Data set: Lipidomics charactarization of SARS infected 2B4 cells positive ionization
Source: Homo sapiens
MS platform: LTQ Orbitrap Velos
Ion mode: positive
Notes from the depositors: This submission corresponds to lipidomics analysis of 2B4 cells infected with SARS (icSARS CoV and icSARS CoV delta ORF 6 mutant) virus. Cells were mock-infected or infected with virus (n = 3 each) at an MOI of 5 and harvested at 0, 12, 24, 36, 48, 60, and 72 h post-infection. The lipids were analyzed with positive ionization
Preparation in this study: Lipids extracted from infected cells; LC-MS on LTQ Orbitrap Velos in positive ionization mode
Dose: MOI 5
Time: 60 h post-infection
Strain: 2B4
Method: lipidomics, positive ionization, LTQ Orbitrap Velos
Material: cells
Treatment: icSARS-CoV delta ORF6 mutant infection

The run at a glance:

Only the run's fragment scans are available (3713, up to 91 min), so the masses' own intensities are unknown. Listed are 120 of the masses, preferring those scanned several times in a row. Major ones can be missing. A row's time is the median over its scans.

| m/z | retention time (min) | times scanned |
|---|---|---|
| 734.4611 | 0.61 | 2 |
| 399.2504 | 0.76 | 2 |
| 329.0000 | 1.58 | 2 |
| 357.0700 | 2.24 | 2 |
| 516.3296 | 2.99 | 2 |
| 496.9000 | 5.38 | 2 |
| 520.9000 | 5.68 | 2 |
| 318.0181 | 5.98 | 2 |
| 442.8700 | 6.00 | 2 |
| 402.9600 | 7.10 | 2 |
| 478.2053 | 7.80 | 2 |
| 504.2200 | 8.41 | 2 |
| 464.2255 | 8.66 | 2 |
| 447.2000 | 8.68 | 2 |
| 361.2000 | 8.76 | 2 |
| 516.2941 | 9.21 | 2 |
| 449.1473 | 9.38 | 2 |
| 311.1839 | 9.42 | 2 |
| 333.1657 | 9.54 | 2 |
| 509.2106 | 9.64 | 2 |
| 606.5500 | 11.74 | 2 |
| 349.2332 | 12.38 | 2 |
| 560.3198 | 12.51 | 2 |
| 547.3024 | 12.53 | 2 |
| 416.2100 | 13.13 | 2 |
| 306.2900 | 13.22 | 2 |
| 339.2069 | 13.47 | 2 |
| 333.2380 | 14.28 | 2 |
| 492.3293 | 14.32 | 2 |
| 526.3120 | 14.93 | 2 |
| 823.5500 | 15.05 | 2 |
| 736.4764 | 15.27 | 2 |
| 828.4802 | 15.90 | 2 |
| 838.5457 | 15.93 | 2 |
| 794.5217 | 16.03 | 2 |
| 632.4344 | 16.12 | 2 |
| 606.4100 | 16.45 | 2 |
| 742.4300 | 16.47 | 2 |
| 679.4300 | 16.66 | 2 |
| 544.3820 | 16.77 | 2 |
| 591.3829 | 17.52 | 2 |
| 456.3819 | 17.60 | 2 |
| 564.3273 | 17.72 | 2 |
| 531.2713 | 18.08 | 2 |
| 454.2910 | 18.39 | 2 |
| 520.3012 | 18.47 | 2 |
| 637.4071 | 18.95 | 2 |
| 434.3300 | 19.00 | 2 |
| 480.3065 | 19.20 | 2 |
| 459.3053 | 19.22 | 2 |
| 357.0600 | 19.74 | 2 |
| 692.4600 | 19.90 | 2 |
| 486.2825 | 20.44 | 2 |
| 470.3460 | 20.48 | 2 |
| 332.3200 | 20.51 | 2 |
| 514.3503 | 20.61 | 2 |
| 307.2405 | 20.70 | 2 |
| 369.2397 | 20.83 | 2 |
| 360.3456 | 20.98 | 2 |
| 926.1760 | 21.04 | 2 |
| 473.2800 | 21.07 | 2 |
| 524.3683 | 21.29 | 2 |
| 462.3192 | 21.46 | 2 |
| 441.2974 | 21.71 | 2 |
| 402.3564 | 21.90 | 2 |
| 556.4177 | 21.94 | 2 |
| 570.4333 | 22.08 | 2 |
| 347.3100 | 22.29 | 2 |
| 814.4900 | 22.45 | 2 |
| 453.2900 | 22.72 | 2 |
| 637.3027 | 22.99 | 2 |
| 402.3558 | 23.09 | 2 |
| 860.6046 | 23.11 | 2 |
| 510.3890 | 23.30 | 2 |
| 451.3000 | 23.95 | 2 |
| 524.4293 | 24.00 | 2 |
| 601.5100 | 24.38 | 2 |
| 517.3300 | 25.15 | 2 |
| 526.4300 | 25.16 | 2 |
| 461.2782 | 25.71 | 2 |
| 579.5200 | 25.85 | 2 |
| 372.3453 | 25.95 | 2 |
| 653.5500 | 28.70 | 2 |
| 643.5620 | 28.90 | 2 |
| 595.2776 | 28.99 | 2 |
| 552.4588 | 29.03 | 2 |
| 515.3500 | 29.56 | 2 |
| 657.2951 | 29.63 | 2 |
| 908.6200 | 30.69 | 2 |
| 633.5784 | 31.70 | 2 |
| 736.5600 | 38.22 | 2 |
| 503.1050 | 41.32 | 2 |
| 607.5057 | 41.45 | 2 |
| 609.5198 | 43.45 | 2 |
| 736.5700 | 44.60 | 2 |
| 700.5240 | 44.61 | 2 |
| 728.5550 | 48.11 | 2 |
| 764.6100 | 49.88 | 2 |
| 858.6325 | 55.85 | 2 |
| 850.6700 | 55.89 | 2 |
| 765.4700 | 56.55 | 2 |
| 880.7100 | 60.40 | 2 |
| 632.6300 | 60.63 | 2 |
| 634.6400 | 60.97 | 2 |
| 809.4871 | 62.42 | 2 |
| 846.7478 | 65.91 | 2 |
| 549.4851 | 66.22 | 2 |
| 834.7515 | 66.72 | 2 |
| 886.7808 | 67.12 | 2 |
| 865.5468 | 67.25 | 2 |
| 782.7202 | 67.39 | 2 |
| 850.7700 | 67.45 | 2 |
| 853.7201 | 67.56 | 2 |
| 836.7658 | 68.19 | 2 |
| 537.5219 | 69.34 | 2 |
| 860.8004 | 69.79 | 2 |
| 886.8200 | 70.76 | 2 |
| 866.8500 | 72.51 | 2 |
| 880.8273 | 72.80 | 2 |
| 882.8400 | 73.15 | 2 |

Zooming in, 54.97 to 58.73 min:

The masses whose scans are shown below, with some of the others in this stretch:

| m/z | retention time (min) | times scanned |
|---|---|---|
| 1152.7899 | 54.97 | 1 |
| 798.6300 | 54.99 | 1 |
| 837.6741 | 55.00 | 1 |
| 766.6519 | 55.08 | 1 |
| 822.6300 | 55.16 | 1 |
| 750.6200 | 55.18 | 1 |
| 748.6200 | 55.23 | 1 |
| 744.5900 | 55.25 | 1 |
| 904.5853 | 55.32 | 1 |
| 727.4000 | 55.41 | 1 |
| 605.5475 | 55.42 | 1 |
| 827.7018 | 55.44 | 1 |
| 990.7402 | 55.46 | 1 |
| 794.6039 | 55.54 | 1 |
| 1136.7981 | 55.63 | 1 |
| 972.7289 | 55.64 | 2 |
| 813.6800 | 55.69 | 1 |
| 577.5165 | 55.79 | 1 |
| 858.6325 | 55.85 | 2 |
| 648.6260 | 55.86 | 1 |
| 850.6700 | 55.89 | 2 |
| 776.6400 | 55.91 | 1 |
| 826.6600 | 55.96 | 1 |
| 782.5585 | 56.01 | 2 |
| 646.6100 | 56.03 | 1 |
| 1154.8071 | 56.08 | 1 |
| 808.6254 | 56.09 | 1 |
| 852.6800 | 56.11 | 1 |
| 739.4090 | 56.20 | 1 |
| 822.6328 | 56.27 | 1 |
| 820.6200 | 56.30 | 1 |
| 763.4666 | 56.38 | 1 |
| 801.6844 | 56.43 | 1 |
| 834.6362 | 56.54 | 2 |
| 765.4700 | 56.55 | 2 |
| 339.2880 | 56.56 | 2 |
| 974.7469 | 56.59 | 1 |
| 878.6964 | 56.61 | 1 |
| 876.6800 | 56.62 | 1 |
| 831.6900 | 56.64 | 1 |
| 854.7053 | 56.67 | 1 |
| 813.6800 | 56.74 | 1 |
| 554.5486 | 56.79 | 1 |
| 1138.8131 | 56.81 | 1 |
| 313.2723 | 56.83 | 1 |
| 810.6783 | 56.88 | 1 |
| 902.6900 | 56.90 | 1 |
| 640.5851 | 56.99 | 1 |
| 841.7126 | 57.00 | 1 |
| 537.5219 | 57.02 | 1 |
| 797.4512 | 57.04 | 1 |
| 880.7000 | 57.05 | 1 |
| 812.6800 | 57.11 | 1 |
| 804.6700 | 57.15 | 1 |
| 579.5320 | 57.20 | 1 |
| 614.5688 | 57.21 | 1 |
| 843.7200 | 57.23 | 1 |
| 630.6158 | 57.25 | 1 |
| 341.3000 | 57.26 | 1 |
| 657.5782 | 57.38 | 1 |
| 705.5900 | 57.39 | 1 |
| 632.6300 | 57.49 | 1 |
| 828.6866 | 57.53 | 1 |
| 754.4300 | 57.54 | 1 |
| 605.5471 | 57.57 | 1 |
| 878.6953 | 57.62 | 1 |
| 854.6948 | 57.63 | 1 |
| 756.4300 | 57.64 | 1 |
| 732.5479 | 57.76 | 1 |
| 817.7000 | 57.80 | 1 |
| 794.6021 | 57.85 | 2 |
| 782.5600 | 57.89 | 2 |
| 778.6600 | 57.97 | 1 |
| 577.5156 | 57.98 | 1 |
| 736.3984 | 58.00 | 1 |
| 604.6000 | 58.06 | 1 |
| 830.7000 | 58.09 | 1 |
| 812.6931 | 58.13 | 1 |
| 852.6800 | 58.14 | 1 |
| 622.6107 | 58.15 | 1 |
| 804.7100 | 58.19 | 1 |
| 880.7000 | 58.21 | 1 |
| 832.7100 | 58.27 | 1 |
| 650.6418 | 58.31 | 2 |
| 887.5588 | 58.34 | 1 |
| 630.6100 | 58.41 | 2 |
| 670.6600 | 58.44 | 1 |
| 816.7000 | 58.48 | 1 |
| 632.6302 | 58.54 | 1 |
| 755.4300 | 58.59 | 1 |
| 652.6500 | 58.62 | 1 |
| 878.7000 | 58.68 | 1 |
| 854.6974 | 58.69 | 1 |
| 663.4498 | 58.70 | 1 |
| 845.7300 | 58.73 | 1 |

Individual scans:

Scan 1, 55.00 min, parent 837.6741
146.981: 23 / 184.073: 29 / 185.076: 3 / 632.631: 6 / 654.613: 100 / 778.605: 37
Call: Likely the lipid SM 42:1;O2 (C47H95N2O6P, [M+Na]+).
Peaks: 146.981 = C2H5NaO4P+; 654.613 = C42H81NNaO2+; 778.605 = C44H86NNaO6P+ loss of C3H9N

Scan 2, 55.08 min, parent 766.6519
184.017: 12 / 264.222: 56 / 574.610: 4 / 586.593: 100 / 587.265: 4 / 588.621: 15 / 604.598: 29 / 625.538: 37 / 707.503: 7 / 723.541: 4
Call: Ion formula probably C46H88NO7+.

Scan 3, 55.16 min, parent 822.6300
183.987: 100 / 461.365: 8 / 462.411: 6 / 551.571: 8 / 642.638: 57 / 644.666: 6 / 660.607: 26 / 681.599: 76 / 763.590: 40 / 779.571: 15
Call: Ion formula probably C48H89NO7P+. This scan alone may not settle the call.

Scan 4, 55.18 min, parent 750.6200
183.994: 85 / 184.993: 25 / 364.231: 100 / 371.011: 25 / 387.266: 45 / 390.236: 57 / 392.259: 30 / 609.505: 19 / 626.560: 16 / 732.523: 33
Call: Ion formula probably C45H84NO7+. This scan alone may not settle the call.

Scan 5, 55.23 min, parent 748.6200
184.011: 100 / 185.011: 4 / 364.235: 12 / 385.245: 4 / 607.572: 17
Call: Ion formula probably C42H87NO7P+. This scan alone may not settle the call. Some main peaks are unassigned, so the spectrum may be mixed.

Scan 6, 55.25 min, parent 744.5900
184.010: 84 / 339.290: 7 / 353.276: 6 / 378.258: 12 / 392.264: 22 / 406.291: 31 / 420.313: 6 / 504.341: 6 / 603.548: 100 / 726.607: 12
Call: Ion formula probably C42H83NO7P+. This scan alone may not settle the call.

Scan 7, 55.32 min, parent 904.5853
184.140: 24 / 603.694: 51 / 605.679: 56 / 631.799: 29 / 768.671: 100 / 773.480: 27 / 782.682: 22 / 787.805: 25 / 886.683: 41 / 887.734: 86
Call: Ion formula probably C47H87NO13P+. Some main peaks are unassigned, so the spectrum may be mixed.

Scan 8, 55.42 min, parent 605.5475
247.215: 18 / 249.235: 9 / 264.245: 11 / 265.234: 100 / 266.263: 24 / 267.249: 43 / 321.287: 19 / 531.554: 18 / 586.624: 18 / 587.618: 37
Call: Ion formula probably C39H73O4+. This scan alone may not settle the call.

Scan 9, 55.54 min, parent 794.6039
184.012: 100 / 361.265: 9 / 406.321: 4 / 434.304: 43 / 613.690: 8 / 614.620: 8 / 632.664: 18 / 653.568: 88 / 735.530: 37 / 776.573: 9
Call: Ion formula probably C46H85NO7P+. This scan alone may not settle the call.
Peaks: 434.304 = C29H40NO2+; 614.620 = C42H80NO+; 735.530 = C43H76O7P+ loss of C3H9N

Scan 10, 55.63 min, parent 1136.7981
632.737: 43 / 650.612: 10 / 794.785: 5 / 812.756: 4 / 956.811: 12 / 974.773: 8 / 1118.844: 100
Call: Ion formula probably C60H114NO18+. This scan alone may not settle the call. Some main peaks are unassigned, so the spectrum may be mixed.

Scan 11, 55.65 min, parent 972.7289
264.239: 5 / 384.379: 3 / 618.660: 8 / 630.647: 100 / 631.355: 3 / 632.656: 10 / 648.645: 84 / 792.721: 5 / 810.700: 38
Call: Ion formula C54H102NO13+; adduct and structure open. This scan alone may not settle the call.

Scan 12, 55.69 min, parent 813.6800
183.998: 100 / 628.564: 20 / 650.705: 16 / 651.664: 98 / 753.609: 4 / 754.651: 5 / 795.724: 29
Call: Ion formula probably C47H94N2O6P+. This scan alone may not settle the call.

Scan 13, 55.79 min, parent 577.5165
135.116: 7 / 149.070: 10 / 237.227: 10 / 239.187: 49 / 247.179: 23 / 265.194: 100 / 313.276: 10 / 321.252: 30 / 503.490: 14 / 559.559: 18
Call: Ion formula probably C37H69O4+. This scan alone may not settle the call.

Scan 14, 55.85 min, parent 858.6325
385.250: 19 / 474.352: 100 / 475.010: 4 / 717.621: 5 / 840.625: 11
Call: Ion formula probably C51H89NO7P+.

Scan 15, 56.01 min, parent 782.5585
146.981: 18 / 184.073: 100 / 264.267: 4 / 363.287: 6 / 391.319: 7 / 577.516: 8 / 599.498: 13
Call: Ion formula probably C42H82NNaO8P+.
Peaks: 146.981 = C2H5NaO4P+; 264.267 = C18H34N+; 363.287 = C23H39O3+; 391.319 = C25H43O3+; 599.498 = C37H68NaO4+

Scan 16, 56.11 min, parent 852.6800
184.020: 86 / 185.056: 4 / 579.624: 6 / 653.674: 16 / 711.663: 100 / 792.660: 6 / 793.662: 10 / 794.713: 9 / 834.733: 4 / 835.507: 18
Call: Ion formula probably C50H95NO7P+.

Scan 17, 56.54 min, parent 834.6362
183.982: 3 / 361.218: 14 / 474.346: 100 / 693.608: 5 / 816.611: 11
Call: Ion formula C49H89NO7P+; adduct and structure open. Likely class: Glycerophospholipids. This scan alone may not settle the call.

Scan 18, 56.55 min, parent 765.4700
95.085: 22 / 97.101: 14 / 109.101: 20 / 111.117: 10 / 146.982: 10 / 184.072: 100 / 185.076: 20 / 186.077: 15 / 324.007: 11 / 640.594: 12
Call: Fragments with one fitting formula: 109.101 C8H13+, 97.101 C7H13+, 95.085 C7H11+. No confident formula. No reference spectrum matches.

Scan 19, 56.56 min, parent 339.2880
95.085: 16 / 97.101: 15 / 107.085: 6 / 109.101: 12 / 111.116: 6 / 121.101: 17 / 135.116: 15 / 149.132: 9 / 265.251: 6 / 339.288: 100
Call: Likely formula C21H40O4 ([M+H-H2O]+, ion C21H39O3+).
Peaks: 95.085 = C7H11+; 97.101 = C7H13+; 107.085 = C8H11+; 109.101 = C8H13+; 111.116 = C8H15+; 121.101 = C9H13+; 135.116 = C10H15+; 149.132 = C11H17+; 265.251 = C18H33O+ loss of C3H6O2; 339.288 = precursor

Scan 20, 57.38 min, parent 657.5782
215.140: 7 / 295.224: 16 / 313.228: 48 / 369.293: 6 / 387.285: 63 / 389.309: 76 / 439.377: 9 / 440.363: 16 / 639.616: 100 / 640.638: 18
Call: Ion formula probably C43H77O4+. Some main peaks are unassigned, so the spectrum may be mixed.

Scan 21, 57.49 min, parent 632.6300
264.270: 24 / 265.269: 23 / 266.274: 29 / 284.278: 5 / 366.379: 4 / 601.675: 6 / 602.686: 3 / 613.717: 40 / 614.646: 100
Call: Ion formula probably C42H82NO2+. This scan alone may not settle the call. Some main peaks are unassigned, so the spectrum may be mixed.

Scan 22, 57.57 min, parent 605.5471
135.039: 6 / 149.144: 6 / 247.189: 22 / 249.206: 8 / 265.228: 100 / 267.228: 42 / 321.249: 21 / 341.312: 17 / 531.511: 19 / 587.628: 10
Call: Ion formula probably C39H73O4+. This scan alone may not settle the call.

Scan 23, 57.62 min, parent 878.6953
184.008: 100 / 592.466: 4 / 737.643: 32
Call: Ion formula probably C52H97NO7P+. This scan alone may not settle the call.

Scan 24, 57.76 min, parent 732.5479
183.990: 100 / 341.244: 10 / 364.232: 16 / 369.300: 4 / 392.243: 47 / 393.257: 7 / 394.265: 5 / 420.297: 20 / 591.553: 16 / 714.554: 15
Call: Ranked ion formulas (unconfirmed): C38H80NNaO8P+, score 0.31. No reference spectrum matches.

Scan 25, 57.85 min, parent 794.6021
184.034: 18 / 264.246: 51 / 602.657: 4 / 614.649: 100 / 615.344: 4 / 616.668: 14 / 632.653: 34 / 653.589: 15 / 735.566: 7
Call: Ion formula probably C46H85NO7P+. Some main peaks are unassigned, so the spectrum may be mixed.

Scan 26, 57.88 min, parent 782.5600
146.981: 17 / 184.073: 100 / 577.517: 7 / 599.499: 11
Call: Ion formula probably C42H82NNaO8P+. Likely class: Glycerophospholipids.
Peaks: 146.981 = C2H5NaO4P+; 577.517 = C37H69O4+

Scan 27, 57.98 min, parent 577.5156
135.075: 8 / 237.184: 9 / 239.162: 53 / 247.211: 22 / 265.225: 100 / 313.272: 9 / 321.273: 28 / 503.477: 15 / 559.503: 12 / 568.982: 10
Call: Ion formula probably C37H69O4+. This scan alone may not settle the call.

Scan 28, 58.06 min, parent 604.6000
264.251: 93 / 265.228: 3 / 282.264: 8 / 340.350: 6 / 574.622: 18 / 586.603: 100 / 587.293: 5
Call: Ion formula C40H78NO2+; adduct and structure open. This scan alone may not settle the call. Some main peaks are unassigned, so the spectrum may be mixed.

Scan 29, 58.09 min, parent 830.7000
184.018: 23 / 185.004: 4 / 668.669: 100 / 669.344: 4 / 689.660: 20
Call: Likely formula C48H95NO9 ([M+H]+, ion C48H96NO9+). This scan alone may not settle the call.
Peaks: 668.669 = C46H86NO+

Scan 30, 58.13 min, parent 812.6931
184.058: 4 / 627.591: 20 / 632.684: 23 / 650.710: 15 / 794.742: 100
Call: Ion formula probably C48H94NO8+. Some main peaks are unassigned, so the spectrum may be mixed.

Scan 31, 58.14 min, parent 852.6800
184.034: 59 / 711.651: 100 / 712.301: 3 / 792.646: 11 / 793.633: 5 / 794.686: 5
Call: Likely the lipid PC O-42:4 (C50H94NO7P, [M+H]+). This scan alone may not settle the call.
Peaks: 711.651 = C47H85NO3+•

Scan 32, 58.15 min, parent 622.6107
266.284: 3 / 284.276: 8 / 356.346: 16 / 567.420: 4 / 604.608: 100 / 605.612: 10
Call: Ion formula probably C40H80NO3+. This scan alone may not settle the call.

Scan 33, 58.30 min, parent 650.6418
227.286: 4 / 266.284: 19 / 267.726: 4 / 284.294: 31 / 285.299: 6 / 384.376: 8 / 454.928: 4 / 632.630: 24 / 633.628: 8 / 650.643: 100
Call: Tentatively the lipid Cer 42:1;O2 (C42H83NO3, [M+H]+). This scan alone may not settle the call.
Peaks: 266.284 = C18H36N+; 284.294 = C18H38NO+; 632.630 = C42H82NO2+ loss of H2O; 650.643 = precursor

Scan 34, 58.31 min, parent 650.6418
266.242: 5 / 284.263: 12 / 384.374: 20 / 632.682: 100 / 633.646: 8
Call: Ion formula probably C42H84NO3+. This scan alone may not settle the call.

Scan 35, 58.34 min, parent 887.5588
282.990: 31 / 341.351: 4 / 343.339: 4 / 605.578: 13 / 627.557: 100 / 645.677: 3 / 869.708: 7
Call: Likely formula C45H85O13P ([M+Na]+, ion C45H85NaO13P+). Likely class: Glycerophospholipids. This scan alone may not settle the call.

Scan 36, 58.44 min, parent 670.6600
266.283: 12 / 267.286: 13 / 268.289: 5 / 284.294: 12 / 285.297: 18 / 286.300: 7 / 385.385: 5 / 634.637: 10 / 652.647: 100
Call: Ranked ion formulas (unconfirmed): C42H89NO2P+, score 0.10. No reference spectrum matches.

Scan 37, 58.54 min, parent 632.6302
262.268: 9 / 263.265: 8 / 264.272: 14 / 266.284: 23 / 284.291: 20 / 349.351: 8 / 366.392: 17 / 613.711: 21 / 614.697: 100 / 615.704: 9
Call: Ion formula probably C42H82NO2+.

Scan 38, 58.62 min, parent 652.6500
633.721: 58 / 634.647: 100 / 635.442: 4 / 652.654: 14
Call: Ion formula probably C42H84NO3+. The selected precursor is its M+2 isotope peak.

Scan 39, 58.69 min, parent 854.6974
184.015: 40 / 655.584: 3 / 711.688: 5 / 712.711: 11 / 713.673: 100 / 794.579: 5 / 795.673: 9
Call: Ion formula probably C50H97NO7P+. This scan alone may not settle the call.

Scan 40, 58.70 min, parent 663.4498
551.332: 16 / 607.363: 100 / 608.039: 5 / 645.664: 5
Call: Ion formula C42H64O4P+; adduct and structure open. This scan alone may not settle the call. Some main peaks are unassigned, so the spectrum may be mixed.

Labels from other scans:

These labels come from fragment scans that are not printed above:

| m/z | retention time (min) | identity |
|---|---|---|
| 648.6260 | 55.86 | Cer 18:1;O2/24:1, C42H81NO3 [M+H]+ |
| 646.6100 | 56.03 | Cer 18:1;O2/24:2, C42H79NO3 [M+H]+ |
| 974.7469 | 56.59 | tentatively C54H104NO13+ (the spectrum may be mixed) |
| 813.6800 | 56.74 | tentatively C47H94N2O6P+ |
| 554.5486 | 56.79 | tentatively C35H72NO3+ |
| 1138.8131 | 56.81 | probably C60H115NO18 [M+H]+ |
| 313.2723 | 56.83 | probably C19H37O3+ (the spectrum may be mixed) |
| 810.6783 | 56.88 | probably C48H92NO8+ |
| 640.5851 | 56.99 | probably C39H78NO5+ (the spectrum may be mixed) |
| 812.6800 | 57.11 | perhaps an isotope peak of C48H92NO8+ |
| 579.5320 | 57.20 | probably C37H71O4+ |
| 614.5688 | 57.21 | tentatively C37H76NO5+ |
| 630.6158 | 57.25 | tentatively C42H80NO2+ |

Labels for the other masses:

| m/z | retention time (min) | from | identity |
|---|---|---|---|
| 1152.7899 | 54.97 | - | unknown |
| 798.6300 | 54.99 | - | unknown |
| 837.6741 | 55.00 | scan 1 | likely SM 42:1;O2, C47H95N2O6P [M+Na]+ |
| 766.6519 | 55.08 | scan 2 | tentatively C46H88NO7+ |
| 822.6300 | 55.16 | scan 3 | tentatively C48H89NO7P+ |
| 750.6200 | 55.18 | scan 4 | tentatively C45H84NO7+ |
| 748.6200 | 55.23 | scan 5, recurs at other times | tentatively C42H87NO7P+ (the spectrum may be mixed) (perhaps background, or a peak's tail) |
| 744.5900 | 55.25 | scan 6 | tentatively C42H83NO7P+ |
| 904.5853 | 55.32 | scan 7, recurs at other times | tentatively C47H87NO13P+ (the spectrum may be mixed) (perhaps background, or a peak's tail) |
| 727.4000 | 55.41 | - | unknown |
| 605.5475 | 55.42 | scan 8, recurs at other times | tentatively C39H73O4+ (perhaps background, or a peak's tail) |
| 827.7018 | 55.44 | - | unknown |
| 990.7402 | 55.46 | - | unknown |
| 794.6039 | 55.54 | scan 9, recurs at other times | tentatively C46H85NO7P+ (perhaps background, or a peak's tail) |
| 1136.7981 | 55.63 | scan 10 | tentatively C60H114NO18+ (the spectrum may be mixed) |
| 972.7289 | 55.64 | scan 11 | probably C54H102NO13+ |
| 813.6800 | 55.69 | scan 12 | tentatively C47H94N2O6P+ |
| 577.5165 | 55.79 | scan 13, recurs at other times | tentatively C37H69O4+ (perhaps background, or a peak's tail) |
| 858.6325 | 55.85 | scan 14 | tentatively C51H89NO7P+ |
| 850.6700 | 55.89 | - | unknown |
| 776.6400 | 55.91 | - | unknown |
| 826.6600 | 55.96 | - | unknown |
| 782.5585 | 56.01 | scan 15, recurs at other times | tentatively C42H82NNaO8P+ (perhaps background, or a peak's tail) |
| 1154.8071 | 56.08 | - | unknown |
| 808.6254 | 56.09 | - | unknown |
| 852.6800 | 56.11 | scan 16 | tentatively C50H95NO7P+ |
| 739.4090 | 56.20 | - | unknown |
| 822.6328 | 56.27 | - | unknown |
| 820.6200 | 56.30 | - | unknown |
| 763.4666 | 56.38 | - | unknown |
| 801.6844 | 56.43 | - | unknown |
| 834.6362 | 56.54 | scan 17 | probably C49H89NO7P+ |
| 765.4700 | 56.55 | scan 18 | unknown |
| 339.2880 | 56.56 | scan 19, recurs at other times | probably C21H40O4 [M+H-H2O]+ (perhaps background, or a peak's tail) |
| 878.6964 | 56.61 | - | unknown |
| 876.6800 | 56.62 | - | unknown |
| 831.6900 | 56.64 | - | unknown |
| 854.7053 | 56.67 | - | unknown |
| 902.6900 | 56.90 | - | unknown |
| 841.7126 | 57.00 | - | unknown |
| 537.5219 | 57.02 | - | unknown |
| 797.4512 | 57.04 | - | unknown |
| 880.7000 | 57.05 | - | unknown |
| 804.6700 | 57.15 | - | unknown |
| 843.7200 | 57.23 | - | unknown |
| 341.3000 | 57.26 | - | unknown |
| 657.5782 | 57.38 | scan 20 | tentatively C43H77O4+ (the spectrum may be mixed) |
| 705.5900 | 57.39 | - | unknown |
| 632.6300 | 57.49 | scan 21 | tentatively C42H82NO2+ (the spectrum may be mixed) |
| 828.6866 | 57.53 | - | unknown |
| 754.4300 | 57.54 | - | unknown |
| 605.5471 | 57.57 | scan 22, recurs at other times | tentatively C39H73O4+ (perhaps background, or a peak's tail) |
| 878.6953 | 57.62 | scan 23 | tentatively C52H97NO7P+ |
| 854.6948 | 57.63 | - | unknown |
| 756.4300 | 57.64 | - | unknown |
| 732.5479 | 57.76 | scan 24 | unknown |
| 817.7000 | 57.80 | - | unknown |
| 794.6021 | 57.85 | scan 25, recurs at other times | tentatively C46H85NO7P+ (the spectrum may be mixed) (perhaps background, or a peak's tail) |
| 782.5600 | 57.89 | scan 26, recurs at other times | tentatively C42H82NNaO8P+ (perhaps background, or a peak's tail) |
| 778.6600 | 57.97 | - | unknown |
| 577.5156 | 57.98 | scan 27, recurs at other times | tentatively C37H69O4+ (perhaps background, or a peak's tail) |
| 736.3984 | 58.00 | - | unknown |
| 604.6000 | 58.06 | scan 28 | probably C40H78NO2+ (the spectrum may be mixed) |
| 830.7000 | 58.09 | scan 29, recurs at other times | probably C48H95NO9 [M+H]+ (perhaps background, or a peak's tail) |
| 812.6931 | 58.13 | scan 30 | tentatively C48H94NO8+ (the spectrum may be mixed) |
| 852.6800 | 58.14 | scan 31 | likely PC O-42:4, C50H94NO7P [M+H]+ |
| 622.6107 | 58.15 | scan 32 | tentatively C40H80NO3+ |
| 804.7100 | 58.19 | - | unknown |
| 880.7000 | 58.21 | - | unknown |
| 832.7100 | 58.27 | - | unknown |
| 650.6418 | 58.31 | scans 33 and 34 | tentatively Cer 42:1;O2, C42H83NO3 [M+H]+ |
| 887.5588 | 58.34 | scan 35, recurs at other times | probably C45H85O13P [M+Na]+ (perhaps background, or a peak's tail) |
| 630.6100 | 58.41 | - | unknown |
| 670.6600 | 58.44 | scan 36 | unknown |
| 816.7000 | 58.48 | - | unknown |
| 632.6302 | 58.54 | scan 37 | tentatively C42H82NO2+ |
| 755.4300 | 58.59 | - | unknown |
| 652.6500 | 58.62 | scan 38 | perhaps an isotope peak of C42H84NO3+ |
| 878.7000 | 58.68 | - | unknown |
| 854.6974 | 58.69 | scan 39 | tentatively C50H97NO7P+ |
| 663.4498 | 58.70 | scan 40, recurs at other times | probably C42H64O4P+ (the spectrum may be mixed) (perhaps background, or a peak's tail) |
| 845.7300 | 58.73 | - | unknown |